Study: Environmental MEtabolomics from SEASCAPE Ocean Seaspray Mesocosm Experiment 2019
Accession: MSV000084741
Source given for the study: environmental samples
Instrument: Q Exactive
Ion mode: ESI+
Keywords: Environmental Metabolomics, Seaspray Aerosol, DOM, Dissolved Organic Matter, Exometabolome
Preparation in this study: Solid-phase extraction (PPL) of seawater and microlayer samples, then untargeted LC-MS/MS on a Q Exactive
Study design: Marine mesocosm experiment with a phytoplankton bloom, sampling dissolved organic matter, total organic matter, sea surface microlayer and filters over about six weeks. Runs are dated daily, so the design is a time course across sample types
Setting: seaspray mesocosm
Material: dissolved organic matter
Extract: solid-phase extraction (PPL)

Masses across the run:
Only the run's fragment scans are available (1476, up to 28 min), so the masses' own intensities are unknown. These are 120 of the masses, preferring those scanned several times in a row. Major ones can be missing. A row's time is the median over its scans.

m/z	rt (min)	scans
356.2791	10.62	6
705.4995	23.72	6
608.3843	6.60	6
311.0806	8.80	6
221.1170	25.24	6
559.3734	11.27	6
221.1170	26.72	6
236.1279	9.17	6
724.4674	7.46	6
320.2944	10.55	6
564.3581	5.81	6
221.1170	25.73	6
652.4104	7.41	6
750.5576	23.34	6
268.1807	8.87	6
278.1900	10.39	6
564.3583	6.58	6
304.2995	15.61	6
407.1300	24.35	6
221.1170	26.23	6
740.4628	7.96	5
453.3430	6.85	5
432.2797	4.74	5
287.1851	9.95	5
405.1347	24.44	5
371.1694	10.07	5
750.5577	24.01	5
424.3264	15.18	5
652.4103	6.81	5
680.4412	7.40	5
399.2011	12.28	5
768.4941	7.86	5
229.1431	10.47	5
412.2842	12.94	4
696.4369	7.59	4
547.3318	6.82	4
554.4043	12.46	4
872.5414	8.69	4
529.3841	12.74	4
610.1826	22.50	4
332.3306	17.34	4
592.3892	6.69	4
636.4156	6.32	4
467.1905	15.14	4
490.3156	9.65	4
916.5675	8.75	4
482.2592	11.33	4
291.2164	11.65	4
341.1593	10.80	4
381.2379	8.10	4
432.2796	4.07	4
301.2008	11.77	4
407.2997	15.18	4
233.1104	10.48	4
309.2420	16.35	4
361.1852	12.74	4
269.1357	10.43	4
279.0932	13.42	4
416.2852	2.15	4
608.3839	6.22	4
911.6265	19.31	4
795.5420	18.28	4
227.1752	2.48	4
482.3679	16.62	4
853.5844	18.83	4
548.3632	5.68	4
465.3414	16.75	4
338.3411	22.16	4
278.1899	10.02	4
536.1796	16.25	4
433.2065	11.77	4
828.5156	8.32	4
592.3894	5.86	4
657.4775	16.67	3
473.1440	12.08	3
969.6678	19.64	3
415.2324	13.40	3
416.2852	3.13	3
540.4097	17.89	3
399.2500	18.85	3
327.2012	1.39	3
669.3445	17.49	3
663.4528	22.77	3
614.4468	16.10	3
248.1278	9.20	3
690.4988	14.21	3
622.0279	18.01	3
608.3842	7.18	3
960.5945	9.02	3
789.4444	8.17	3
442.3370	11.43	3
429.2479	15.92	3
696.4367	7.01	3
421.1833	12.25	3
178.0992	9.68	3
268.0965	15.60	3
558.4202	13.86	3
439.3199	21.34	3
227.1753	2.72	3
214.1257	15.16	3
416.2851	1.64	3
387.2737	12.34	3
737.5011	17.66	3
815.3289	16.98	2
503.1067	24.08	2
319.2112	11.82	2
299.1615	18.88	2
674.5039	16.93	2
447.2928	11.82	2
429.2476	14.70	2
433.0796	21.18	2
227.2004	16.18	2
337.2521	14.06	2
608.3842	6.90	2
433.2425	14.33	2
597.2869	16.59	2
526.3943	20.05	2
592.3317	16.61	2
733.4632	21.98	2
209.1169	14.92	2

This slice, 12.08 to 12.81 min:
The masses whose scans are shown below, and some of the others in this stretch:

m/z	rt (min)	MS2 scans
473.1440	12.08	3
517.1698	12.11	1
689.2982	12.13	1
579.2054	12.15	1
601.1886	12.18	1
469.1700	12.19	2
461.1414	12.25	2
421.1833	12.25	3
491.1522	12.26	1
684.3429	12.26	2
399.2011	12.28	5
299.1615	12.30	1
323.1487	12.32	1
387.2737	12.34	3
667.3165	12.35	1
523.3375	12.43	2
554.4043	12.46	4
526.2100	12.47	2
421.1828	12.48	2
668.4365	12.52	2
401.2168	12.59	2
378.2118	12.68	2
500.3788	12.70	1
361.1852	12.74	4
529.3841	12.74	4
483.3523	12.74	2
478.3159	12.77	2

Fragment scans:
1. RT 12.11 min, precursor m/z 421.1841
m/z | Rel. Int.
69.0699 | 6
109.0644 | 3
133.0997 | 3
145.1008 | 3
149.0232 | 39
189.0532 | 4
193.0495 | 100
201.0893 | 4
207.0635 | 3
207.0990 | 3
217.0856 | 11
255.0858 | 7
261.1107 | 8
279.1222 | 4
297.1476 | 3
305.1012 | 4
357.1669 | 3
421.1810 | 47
Tentative composition C20H30NaO8+. A better scan would help confirm this.
Assigned peaks: 421.1810: precursor; 279.1222: C15H19O5+; 255.0858: C12H15O6+; 217.0856: C13H13O3+; 193.0495: C10H9O4+; 149.0232: C8H5O3+; 69.0699: C5H9+

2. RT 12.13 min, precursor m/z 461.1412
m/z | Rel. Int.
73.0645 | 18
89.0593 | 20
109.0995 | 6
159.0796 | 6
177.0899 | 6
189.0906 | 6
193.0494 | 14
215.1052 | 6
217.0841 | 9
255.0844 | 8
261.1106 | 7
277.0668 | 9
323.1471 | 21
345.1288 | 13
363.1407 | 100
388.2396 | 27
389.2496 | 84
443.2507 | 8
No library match. No formula scored well. Low-mass fragments fit 89.0593 C4H9O2+, 73.0645 C4H9O+.

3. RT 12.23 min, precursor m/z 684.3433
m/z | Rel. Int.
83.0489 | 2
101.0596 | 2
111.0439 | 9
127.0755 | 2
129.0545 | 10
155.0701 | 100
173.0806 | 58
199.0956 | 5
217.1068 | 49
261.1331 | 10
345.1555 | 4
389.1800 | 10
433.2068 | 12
C30H54NO16+; most likely C30H50O16 as [M+NH4]+. No structure assigned. Class: Carboxylic acids and derivatives.
Assigned peaks: 433.2068: C20H33O10+; 389.1800: C18H29O9+; 261.1331: C12H21O6+; 217.1068: C10H17O5+; 199.0956: C10H15O4+; 173.0806: C8H13O4+; 155.0701: C8H11O3+; 129.0545: C6H9O3+; 111.0439: C6H7O2+

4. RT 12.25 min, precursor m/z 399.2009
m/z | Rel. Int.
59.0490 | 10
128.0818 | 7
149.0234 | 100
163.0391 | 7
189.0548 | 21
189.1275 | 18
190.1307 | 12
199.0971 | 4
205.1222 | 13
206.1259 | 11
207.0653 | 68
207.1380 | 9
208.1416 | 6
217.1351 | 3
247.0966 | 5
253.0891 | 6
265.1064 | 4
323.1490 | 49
C20H31O8+; most likely C20H30O8 as [M+H]+. No structure assigned. Class: Benzene and substituted derivatives.
Structure candidates for C20H30O8 [M+H]+, most likely first: bis[2-(2-hydroxypropoxy)propyl] benzene-1,4-dicarboxylate, CC(O)COC(C)COC(=O)c1ccc(C(=O)OCC(C)OCC(C)O)cc1 0.20; CC(O)COCC(C)OC(=O)c1ccc(C(=O)OC(C)COCC(C)O)cc1 0.08; bis[3-(3-hydroxypropoxy)propyl] benzene-1,4-dicarboxylate, O=C(OCCCOCCCO)c1ccc(C(=O)OCCCOCCCO)cc1 0.06; bis[3-(3-hydroxypropoxy)propyl] benzene-1,3-dicarboxylate, O=C(OCCCOCCCO)c1cccc(C(=O)OCCCOCCCO)c1 0.05; something else 0.61
Assigned peaks: 323.1490: C17H23O6+ (C3H8O2 lost); 265.1064: C14H17O5+; 207.1380: C13H19O2+; 207.0653: C11H11O4+; 205.1222: C13H17O2+; 189.1275: C13H17O+; 189.0548: C11H9O3+; 163.0391: C9H7O3+; 149.0234: C8H5O3+; 59.0490: C3H7O+

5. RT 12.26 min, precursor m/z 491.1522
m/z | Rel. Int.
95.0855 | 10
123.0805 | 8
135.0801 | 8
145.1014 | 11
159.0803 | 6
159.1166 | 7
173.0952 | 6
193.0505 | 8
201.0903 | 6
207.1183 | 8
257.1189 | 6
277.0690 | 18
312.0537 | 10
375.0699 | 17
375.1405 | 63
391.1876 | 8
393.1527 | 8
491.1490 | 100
Tentative composition C22H28NaO11+. A better scan would help confirm this.
Assigned peaks: 491.1490: precursor; 393.1527: C20H25O8+ (C2H3NaO3 lost); 375.1405: C18H24NaO7+; 201.0903: C13H13O2+; 173.0952: C12H13O+; 159.1166: C12H15+; 159.0803: C11H11O+; 145.1014: C11H13+; 135.0801: C9H11O+; 123.0805: C8H11O+; 95.0855: C7H11+

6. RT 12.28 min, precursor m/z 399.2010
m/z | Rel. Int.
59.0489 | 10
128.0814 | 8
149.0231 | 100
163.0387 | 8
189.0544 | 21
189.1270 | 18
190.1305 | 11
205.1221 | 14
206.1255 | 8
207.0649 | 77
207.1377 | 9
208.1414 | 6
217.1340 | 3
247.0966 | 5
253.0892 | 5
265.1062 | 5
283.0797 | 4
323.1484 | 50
C20H31O8+; most likely C20H30O8 as [M+H]+. No structure assigned. Class: Benzene and substituted derivatives.
Structure candidates for C20H30O8 [M+H]+, most likely first: bis[2-(2-hydroxypropoxy)propyl] benzene-1,4-dicarboxylate, CC(O)COC(C)COC(=O)c1ccc(C(=O)OCC(C)OCC(C)O)cc1 0.21; CC(O)COCC(C)OC(=O)c1ccc(C(=O)OC(C)COCC(C)O)cc1 0.08; bis[3-(3-hydroxypropoxy)propyl] benzene-1,4-dicarboxylate, O=C(OCCCOCCCO)c1ccc(C(=O)OCCCOCCCO)cc1 0.06; bis[3-(3-hydroxypropoxy)propyl] benzene-1,3-dicarboxylate, O=C(OCCCOCCCO)c1cccc(C(=O)OCCCOCCCO)c1 0.05; something else 0.60
Assigned peaks: 323.1484: C17H23O6+ (C3H8O2 lost); 265.1062: C14H17O5+; 207.1377: C13H19O2+; 207.0649: C11H11O4+; 205.1221: C13H17O2+; 189.1270: C13H17O+; 189.0544: C11H9O3+; 163.0387: C9H7O3+; 149.0231: C8H5O3+; 59.0489: C3H7O+

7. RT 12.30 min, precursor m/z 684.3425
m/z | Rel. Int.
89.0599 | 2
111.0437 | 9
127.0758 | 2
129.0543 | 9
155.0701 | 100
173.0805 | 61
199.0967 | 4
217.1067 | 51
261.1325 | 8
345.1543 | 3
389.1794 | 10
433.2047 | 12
Ion formula C30H54NO16+; adduct and structure open. Class: Carboxylic acids and derivatives.
Assigned peaks: 389.1794: C18H29O9+; 261.1325: C12H21O6+; 217.1067: C10H17O5+; 173.0805: C8H13O4+; 155.0701: C8H11O3+; 129.0543: C6H9O3+; 111.0437: C6H7O2+

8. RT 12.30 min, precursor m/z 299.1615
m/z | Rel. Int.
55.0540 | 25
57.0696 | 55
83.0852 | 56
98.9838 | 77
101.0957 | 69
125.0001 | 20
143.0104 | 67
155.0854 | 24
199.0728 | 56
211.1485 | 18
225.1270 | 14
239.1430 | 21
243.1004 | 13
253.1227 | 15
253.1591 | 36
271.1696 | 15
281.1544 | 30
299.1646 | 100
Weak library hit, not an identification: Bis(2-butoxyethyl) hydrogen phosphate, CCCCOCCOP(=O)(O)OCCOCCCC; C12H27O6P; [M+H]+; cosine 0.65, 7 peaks. Candidate ion formulas, none certain: C12H28O6P+, score 0.86; C17H24NaO3+, score 0.09. Top candidate: [M+H]+ of C12H27O6P. If C12H28O6P+: fragments: 199.0728 C6H16O5P+, 155.0854 C12H11+, 143.0104 C2H8O5P+, 125.0001 C2H6O4P+, 101.0957 C6H13O+, 98.9838 H4O4P+, 83.0852 C6H11+, 57.0696 C4H9+, 55.0540 C4H7+.

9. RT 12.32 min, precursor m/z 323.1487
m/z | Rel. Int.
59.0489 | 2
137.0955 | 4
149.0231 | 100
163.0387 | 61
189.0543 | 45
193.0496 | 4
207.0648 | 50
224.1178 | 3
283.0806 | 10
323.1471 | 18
Ion formula C17H23O6+; adduct and structure open. Class: Benzene and substituted derivatives.
Assigned peaks: 323.1471: precursor; 207.0648: C11H11O4+; 189.0543: C11H9O3+; 163.0387: C9H7O3+; 149.0231: C8H5O3+

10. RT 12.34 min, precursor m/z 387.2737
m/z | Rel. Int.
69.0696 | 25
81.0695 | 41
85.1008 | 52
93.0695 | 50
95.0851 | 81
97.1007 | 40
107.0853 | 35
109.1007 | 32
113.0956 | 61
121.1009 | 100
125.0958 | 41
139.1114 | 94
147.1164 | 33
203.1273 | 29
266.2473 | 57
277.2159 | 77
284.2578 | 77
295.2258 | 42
Ion formula C21H39O6+; adduct and structure open.
Assigned peaks: 295.2258: C18H31O3+ (C3H8O3 lost); 277.2159: C18H29O2+; 203.1273: C10H19O4+; 147.1164: C11H15+; 139.1114: C9H15O+; 125.0958: C8H13O+; 121.1009: C9H13+; 113.0956: C7H13O+; 109.1007: C8H13+; 107.0853: C8H11+; 97.1007: C7H13+; 95.0851: C7H11+; 93.0695: C7H9+; 85.1008: C6H13+; 81.0695: C6H9+; 69.0696: C5H9+

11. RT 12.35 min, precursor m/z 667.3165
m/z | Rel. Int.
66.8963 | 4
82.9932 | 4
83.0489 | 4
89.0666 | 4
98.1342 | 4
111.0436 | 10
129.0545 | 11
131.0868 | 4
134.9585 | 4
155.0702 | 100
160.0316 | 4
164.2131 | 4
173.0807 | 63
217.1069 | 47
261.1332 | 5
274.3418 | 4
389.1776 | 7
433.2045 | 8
C30H51O16+; most likely C30H50O16 as [M+H]+. No structure assigned. Class: Carboxylic acids and derivatives.
Assigned peaks: 261.1332: C12H21O6+; 217.1069: C10H17O5+; 173.0807: C8H13O4+; 155.0702: C8H11O3+; 129.0545: C6H9O3+; 111.0436: C6H7O2+; 83.0489: C5H7O+

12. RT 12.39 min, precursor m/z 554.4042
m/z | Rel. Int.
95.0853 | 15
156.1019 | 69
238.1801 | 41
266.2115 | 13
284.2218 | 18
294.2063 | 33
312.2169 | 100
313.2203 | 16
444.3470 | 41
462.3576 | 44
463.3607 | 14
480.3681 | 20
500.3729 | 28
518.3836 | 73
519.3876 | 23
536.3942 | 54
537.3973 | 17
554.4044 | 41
Ion formula C31H56NO7+; adduct and structure open.
Assigned peaks: 554.4044: precursor; 536.3942: C31H54NO6+ (H2O lost); 518.3836: C31H52NO5+ (2 H2O lost); 500.3729: C31H50NO4+ (3 H2O lost); 480.3681: C28H50NO5+ (C3H6O2 lost); 462.3576: C28H48NO4+ (C3H8O3 lost); 444.3470: C28H46NO3+; 312.2169: C17H30NO4+; 294.2063: C17H28NO3+; 284.2218: C16H30NO3+; 266.2115: C16H28NO2+; 238.1801: C14H24NO2+; 156.1019: C8H14NO2+; 95.0853: C7H11+

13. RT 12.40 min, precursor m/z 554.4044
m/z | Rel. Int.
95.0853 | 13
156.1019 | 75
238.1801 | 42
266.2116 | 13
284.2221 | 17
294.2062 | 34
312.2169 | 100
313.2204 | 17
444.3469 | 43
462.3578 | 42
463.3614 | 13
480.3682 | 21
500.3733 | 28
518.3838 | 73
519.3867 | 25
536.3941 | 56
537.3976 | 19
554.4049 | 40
Ion formula C31H56NO7+; adduct and structure open.
Assigned peaks: 554.4049: precursor; 536.3941: C31H54NO6+ (H2O lost); 518.3838: C31H52NO5+ (2 H2O lost); 500.3733: C31H50NO4+ (3 H2O lost); 480.3682: C28H50NO5+ (C3H6O2 lost); 462.3578: C28H48NO4+ (C3H8O3 lost); 444.3469: C28H46NO3+; 312.2169: C17H30NO4+; 294.2062: C17H28NO3+; 284.2221: C16H30NO3+; 266.2116: C16H28NO2+; 238.1801: C14H24NO2+; 156.1019: C8H14NO2+; 95.0853: C7H11+

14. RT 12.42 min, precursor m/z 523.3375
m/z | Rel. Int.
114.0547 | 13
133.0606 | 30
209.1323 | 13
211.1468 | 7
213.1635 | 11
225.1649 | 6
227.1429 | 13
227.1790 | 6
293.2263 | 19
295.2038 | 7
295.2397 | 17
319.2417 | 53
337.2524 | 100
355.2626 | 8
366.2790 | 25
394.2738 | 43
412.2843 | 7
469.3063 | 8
Ion formula C28H47N2O7+; adduct and structure open.

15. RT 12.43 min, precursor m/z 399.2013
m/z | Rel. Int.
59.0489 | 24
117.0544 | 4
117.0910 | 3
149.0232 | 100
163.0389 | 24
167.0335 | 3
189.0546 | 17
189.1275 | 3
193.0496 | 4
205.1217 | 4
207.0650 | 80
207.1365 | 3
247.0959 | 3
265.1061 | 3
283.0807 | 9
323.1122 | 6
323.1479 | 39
C20H31O8+; most likely C20H30O8 as [M+H]+. No structure assigned. Class: Benzene and substituted derivatives.
Structure candidates for C20H30O8 [M+H]+, most likely first: bis[2-(2-hydroxypropoxy)propyl] benzene-1,4-dicarboxylate, CC(O)COC(C)COC(=O)c1ccc(C(=O)OCC(C)OCC(C)O)cc1 0.21; CC(O)COCC(C)OC(=O)c1ccc(C(=O)OC(C)COCC(C)O)cc1 0.08; bis[3-(3-hydroxypropoxy)propyl] benzene-1,4-dicarboxylate, O=C(OCCCOCCCO)c1ccc(C(=O)OCCCOCCCO)cc1 0.06; bis[3-(3-hydroxypropoxy)propyl] benzene-1,3-dicarboxylate, O=C(OCCCOCCCO)c1cccc(C(=O)OCCCOCCCO)c1 0.05; something else 0.60
Assigned peaks: 323.1479: C17H23O6+ (C3H8O2 lost); 283.0807: C13H15O7+; 207.0650: C11H11O4+; 193.0496: C10H9O4+; 189.0546: C11H9O3+; 163.0389: C9H7O3+; 149.0232: C8H5O3+; 59.0489: C3H7O+

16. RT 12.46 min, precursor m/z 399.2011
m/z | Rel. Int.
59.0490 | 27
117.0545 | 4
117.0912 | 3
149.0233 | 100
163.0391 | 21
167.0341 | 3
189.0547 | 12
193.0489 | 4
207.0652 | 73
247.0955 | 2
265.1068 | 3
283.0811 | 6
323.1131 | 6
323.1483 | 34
C20H31O8+; most likely C20H30O8 as [M+H]+. No structure assigned. Class: Benzene and substituted derivatives.
Structure candidates for C20H30O8 [M+H]+, most likely first: bis[2-(2-hydroxypropoxy)propyl] benzene-1,4-dicarboxylate, CC(O)COC(C)COC(=O)c1ccc(C(=O)OCC(C)OCC(C)O)cc1 0.21; CC(O)COCC(C)OC(=O)c1ccc(C(=O)OC(C)COCC(C)O)cc1 0.08; bis[3-(3-hydroxypropoxy)propyl] benzene-1,4-dicarboxylate, O=C(OCCCOCCCO)c1ccc(C(=O)OCCCOCCCO)cc1 0.06; bis[3-(3-hydroxypropoxy)propyl] benzene-1,3-dicarboxylate, O=C(OCCCOCCCO)c1cccc(C(=O)OCCCOCCCO)c1 0.05; something else 0.60
Assigned peaks: 323.1483: C17H23O6+ (C3H8O2 lost); 283.0811: C13H15O7+; 207.0652: C11H11O4+; 193.0489: C10H9O4+; 189.0547: C11H9O3+; 163.0391: C9H7O3+; 149.0233: C8H5O3+; 59.0490: C3H7O+

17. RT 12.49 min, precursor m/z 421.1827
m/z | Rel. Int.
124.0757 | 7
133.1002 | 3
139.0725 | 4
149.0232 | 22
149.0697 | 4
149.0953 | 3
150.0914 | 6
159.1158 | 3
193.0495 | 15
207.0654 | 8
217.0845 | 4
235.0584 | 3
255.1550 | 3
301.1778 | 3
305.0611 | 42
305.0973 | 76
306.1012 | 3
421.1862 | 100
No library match. No formula scored well. Low-mass fragments fit 150.0914 C9H12NO+, 124.0757 C7H10NO+.

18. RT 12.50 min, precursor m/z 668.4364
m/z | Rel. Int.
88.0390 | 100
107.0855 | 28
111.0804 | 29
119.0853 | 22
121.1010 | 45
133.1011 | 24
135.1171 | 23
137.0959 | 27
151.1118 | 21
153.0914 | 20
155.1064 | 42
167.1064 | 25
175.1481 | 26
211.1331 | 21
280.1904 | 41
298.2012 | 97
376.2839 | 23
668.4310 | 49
Tentative composition C36H62NO10+.
Assigned peaks: 668.4310: precursor; 376.2839: C23H38NO3+; 298.2012: C16H28NO4+; 280.1904: C16H26NO3+; 211.1331: C12H19O3+; 175.1481: C13H19+; 167.1064: C10H15O2+; 155.1064: C9H15O2+; 153.0914: C9H13O2+; 151.1118: C10H15O+; 137.0959: C9H13O+; 135.1171: C10H15+; 133.1011: C10H13+; 121.1010: C9H13+; 119.0853: C9H11+; 111.0804: C7H11O+; 107.0855: C8H11+; 88.0390: C3H6NO2+

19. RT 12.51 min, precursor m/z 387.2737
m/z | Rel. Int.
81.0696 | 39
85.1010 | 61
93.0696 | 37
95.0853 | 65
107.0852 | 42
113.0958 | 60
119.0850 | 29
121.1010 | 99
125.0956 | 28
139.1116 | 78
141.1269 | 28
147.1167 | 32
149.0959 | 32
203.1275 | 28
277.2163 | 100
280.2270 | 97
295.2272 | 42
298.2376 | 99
Ion formula C21H39O6+; adduct and structure open.
Assigned peaks: 295.2272: C18H31O3+ (C3H8O3 lost); 277.2163: C18H29O2+; 203.1275: C10H19O4+; 149.0959: C10H13O+; 147.1167: C11H15+; 141.1269: C9H17O+; 139.1116: C9H15O+; 125.0956: C8H13O+; 121.1010: C9H13+; 119.0850: C9H11+; 113.0958: C7H13O+; 107.0852: C8H11+; 95.0853: C7H11+; 93.0696: C7H9+; 85.1010: C6H13+; 81.0696: C6H9+

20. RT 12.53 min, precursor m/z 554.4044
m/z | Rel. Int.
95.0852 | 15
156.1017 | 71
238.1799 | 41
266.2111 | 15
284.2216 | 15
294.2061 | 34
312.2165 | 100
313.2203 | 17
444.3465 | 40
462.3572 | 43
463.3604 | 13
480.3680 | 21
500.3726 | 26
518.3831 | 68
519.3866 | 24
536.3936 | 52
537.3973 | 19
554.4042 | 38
Ion formula C31H56NO7+; adduct and structure open.
Assigned peaks: 554.4042: precursor; 536.3936: C31H54NO6+ (H2O lost); 518.3831: C31H52NO5+ (2 H2O lost); 500.3726: C31H50NO4+ (3 H2O lost); 480.3680: C28H50NO5+ (C3H6O2 lost); 462.3572: C28H48NO4+ (C3H8O3 lost); 444.3465: C28H46NO3+; 312.2165: C17H30NO4+; 294.2061: C17H28NO3+; 284.2216: C16H30NO3+; 266.2111: C16H28NO2+; 238.1799: C14H24NO2+; 156.1017: C8H14NO2+; 95.0852: C7H11+

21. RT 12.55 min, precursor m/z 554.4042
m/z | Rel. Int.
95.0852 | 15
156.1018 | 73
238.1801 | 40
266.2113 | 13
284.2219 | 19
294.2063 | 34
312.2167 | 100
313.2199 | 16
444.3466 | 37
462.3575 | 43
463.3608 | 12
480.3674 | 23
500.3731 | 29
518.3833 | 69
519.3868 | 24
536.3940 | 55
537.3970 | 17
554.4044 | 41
Ion formula C31H56NO7+; adduct and structure open.
Assigned peaks: 554.4044: precursor; 536.3940: C31H54NO6+ (H2O lost); 518.3833: C31H52NO5+ (2 H2O lost); 500.3731: C31H50NO4+ (3 H2O lost); 480.3674: C28H50NO5+ (C3H6O2 lost); 462.3575: C28H48NO4+ (C3H8O3 lost); 444.3466: C28H46NO3+; 312.2167: C17H30NO4+; 294.2063: C17H28NO3+; 284.2219: C16H30NO3+; 266.2113: C16H28NO2+; 238.1801: C14H24NO2+; 156.1018: C8H14NO2+; 95.0852: C7H11+

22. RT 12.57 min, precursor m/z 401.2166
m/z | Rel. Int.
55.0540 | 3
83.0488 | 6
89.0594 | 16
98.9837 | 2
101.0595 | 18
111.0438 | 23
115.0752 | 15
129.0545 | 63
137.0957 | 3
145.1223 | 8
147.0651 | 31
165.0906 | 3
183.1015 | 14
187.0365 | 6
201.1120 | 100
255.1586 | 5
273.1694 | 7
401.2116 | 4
Ion formula C20H33O8+; adduct and structure open. Class: Carboxylic acids and derivatives.
Assigned peaks: 401.2116: precursor; 273.1694: C14H25O5+; 255.1586: C14H23O4+; 201.1120: C10H17O4+; 183.1015: C10H15O3+; 147.0651: C6H11O4+; 145.1223: C8H17O2+; 129.0545: C6H9O3+; 115.0752: C6H11O2+; 111.0438: C6H7O2+; 101.0595: C5H9O2+; 89.0594: C4H9O2+; 83.0488: C5H7O+

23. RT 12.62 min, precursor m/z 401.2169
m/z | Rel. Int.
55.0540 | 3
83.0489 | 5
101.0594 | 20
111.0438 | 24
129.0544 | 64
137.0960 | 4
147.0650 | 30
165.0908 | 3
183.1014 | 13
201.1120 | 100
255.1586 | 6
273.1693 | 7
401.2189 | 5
Ion formula C20H33O8+; adduct and structure open. Class: Carboxylic acids and derivatives.
Assigned peaks: 401.2189: precursor; 273.1693: C14H25O5+; 255.1586: C14H23O4+; 201.1120: C10H17O4+; 183.1014: C10H15O3+; 147.0650: C6H11O4+; 129.0544: C6H9O3+; 111.0438: C6H7O2+; 101.0594: C5H9O2+; 83.0489: C5H7O+

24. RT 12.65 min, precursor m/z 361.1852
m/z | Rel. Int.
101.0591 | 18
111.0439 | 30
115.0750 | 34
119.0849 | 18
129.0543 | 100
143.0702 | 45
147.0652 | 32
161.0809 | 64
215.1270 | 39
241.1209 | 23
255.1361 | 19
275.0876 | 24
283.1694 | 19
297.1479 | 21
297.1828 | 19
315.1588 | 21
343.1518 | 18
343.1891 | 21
C17H29O8+; most likely C17H28O8 as [M+H]+. No structure assigned.
Assigned peaks: 215.1270: C11H19O4+; 161.0809: C7H13O4+; 147.0652: C6H11O4+; 143.0702: C7H11O3+; 129.0543: C6H9O3+; 119.0849: C9H11+; 115.0750: C6H11O2+; 111.0439: C6H7O2+; 101.0591: C5H9O2+

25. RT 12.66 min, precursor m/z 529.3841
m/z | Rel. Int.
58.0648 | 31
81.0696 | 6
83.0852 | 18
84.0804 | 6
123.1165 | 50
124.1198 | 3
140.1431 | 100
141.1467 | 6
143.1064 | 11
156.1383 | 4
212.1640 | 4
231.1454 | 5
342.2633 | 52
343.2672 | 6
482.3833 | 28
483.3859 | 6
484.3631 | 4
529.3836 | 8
C28H53N2O7+; most likely C28H52N2O7 as [M+H]+. No structure assigned.
Assigned peaks: 529.3836: precursor; 342.2633: C19H36NO4+; 212.1640: C12H22NO2+; 156.1383: C9H18NO+; 143.1064: C8H15O2+; 140.1431: C9H18N+; 123.1165: C9H15+; 84.0804: C5H10N+; 83.0852: C6H11+; 81.0696: C6H9+; 58.0648: C3H8N+

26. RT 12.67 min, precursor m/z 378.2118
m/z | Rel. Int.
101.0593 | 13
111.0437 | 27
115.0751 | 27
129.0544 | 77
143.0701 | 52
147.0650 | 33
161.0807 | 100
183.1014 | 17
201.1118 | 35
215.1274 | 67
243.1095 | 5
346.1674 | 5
Elutes with scan 24, and together they fit one molecule, C17H28O8, as [M+H]+ there and [M+NH4]+ here. The ion is then C17H32NO8+.
Structure candidates for C17H28O8 [M+NH4]+, most likely first: COC(=O)CCCCC(=O)OCCCCOC(=O)CCCCC(=O)O (in silico) 0.07; O=C(O)CCCCCC(=O)OCCCCOC(=O)CCCCC(=O)O (in silico) 0.04; something else 0.89
Assigned peaks: 215.1274: C11H19O4+; 201.1118: C10H17O4+; 183.1014: C10H15O3+; 161.0807: C7H13O4+; 147.0650: C6H11O4+; 143.0701: C7H11O3+; 129.0544: C6H9O3+; 115.0751: C6H11O2+; 111.0437: C6H7O2+; 101.0593: C5H9O2+

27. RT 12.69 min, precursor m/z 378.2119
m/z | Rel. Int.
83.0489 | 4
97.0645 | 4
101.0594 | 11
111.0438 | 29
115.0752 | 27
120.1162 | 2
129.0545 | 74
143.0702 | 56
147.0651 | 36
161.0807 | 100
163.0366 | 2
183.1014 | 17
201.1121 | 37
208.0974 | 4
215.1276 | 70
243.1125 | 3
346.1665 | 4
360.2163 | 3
Appears at about the same time as scan 24, and together they fit one molecule, C17H28O8, as [M+H]+ there and [M+NH4]+ here. The ion is then C17H32NO8+.
Structure candidates for C17H28O8 [M+NH4]+, most likely first: COC(=O)CCCCC(=O)OCCCCOC(=O)CCCCC(=O)O (in silico) 0.07; O=C(O)CCCCCC(=O)OCCCCOC(=O)CCCCC(=O)O (in silico) 0.04; something else 0.89
Assigned peaks: 215.1276: C11H19O4+; 201.1121: C10H17O4+; 183.1014: C10H15O3+; 161.0807: C7H13O4+; 147.0651: C6H11O4+; 143.0702: C7H11O3+; 129.0545: C6H9O3+; 115.0752: C6H11O2+; 111.0438: C6H7O2+; 101.0594: C5H9O2+; 97.0645: C6H9O+

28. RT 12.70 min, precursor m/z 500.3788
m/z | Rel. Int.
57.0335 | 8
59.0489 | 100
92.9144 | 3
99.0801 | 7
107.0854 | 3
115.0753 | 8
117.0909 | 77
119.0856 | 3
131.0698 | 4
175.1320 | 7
Likely PPG (8), CC(O)COC(C)COC(C)COC(C)COC(C)COC(C)COC(C)COC(C)CO (C24H50O9, [M+NH4]+). Class: Organooxygen compounds.
Structure candidates for C24H50O9 [M+NH4]+, most likely first: PPG (8), CC(O)COC(C)COC(C)COC(C)COC(C)COC(C)COC(C)COC(C)CO 0.72; CC(O)COC(C)COC(C)COC(C)COCC(C)OCC(C)OCC(C)OCC(C)O 0.06; something else 0.22
Assigned peaks: 175.1320: C9H19O3+; 117.0909: C6H13O2+; 115.0753: C6H11O2+; 99.0801: C6H11O+; 59.0489: C3H7O+; 57.0335: C3H5O+

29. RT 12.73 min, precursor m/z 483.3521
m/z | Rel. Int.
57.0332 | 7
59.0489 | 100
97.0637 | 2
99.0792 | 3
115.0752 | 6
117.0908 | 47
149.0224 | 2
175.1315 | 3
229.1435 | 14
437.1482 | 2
Elutes with scan 28, and together they fit one molecule, C24H50O9, as [M+NH4]+ there and [M+H]+ here. [M+H]+ of PPG (8) (C24H50O9); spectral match. CC(O)COC(C)COC(C)COC(C)COC(C)COC(C)COC(C)COC(C)CO. Compound class: Organic oxygen compounds > Organooxygen compounds.
Assigned peaks: 117.0908: C6H13O2+; 115.0752: C6H11O2+; 59.0489: C3H7O+; 57.0332: C3H5O+

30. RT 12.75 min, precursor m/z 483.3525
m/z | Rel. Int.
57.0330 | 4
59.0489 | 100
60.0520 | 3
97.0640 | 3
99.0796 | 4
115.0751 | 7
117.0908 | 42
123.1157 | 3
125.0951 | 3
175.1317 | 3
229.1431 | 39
Elutes with scan 28, and together they fit one molecule, C24H50O9, as [M+NH4]+ there and [M+H]+ here. Tentative: PPG (8) (C24H50O9, [M+H]+), C(C)(COC(C)COC(C)COC(C)COC(C)COC(C)COC(C)CO)OCC(C)O, or a close isomer. Belongs to Organic oxygen compounds > Organooxygen compounds.
Assigned peaks: 175.1317: C9H19O3+; 117.0908: C6H13O2+; 115.0751: C6H11O2+; 99.0796: C6H11O+; 59.0489: C3H7O+; 57.0330: C3H5O+

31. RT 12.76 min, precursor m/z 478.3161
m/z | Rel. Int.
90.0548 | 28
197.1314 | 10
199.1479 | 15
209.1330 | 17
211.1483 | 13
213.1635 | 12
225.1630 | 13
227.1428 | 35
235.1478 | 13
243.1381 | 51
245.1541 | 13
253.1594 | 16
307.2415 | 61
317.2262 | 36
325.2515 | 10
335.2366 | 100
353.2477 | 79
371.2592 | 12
C27H44NO6+; most likely C27H43NO6 as [M+H]+. No structure assigned. Class: Steroids and steroid derivatives.
Structure candidates for C27H43NO6 [M+H]+, most likely first: CC(NC(=O)CCC(C)C1CCC2C3C(O)CC4CC(O)CCC4(C)C3CC(=O)C12C)C(=O)O (in silico) 0.12; something else 0.88
Assigned peaks: 353.2477: C24H33O2+; 335.2366: C24H31O+; 325.2515: C23H33O+; 317.2262: C24H29+; 245.1541: C16H21O2+; 243.1381: C16H19O2+; 235.1478: C18H19+; 227.1428: C16H19O+; 225.1630: C17H21+; 213.1635: C16H21+; 211.1483: C16H19+; 209.1330: C16H17+; 199.1479: C15H19+; 197.1314: C15H17+; 90.0548: C3H8NO2+

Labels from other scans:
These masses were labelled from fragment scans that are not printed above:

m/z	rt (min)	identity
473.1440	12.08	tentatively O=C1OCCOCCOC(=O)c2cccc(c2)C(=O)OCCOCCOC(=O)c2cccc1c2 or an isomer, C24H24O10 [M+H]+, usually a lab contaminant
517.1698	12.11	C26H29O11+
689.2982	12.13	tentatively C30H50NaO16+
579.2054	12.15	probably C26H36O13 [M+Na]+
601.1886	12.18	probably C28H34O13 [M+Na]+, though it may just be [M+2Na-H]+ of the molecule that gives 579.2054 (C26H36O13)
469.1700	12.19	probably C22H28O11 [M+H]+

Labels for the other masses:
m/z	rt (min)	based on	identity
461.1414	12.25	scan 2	unassigned
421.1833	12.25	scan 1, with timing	probably [M+Na]+ of the molecule that gives 399.2011 (C20H30O8)
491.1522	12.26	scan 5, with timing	probably [M+Na]+ of the molecule that gives 469.1700 (C22H28O11)
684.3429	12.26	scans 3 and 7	probably C30H50O16 [M+NH4]+
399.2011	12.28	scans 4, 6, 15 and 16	probably C20H30O8 [M+H]+
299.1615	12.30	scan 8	unassigned
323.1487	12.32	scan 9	C17H23O6+
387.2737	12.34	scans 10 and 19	C21H39O6+
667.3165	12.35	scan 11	probably C30H50O16 [M+H]+
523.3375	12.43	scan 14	probably C28H47N2O7+
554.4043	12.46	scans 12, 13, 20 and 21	C31H56NO7+
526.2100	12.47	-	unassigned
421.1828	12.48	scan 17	unassigned
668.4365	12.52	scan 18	tentatively C36H62NO10+
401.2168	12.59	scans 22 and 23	C20H33O8+
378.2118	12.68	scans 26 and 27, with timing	probably [M+NH4]+ of the molecule that gives 361.1852 (C17H28O8)
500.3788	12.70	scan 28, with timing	probably [M+NH4]+ of the molecule that gives 483.3523 (putatively PPG (8)), usually a lab contaminant
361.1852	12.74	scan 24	probably C17H28O8 [M+H]+
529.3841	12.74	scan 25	probably C28H52N2O7 [M+H]+
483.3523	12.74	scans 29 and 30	putatively PPG (8), C24H50O9 [M+H]+, usually a lab contaminant
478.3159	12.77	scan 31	probably C27H43NO6 [M+H]+

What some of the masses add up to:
- At 12.19 min, 2 masses probably come from one molecule, C22H28O11: 469.1700 [M+H]+ and 491.1522 [M+Na]+.
- At 12.28 min, 2 masses probably come from one molecule, C20H30O8: 399.2011 [M+H]+ and 421.1833 [M+Na]+.
- At 12.74 min, 2 masses probably come from one molecule, C17H28O8: 361.1852 [M+H]+ and 378.2118 [M+NH4]+.
- At 12.74 min, 2 masses probably come from one molecule, putatively PPG (8) (C24H50O9), usually a lab contaminant: 483.3523 [M+H]+ and 500.3788 [M+NH4]+.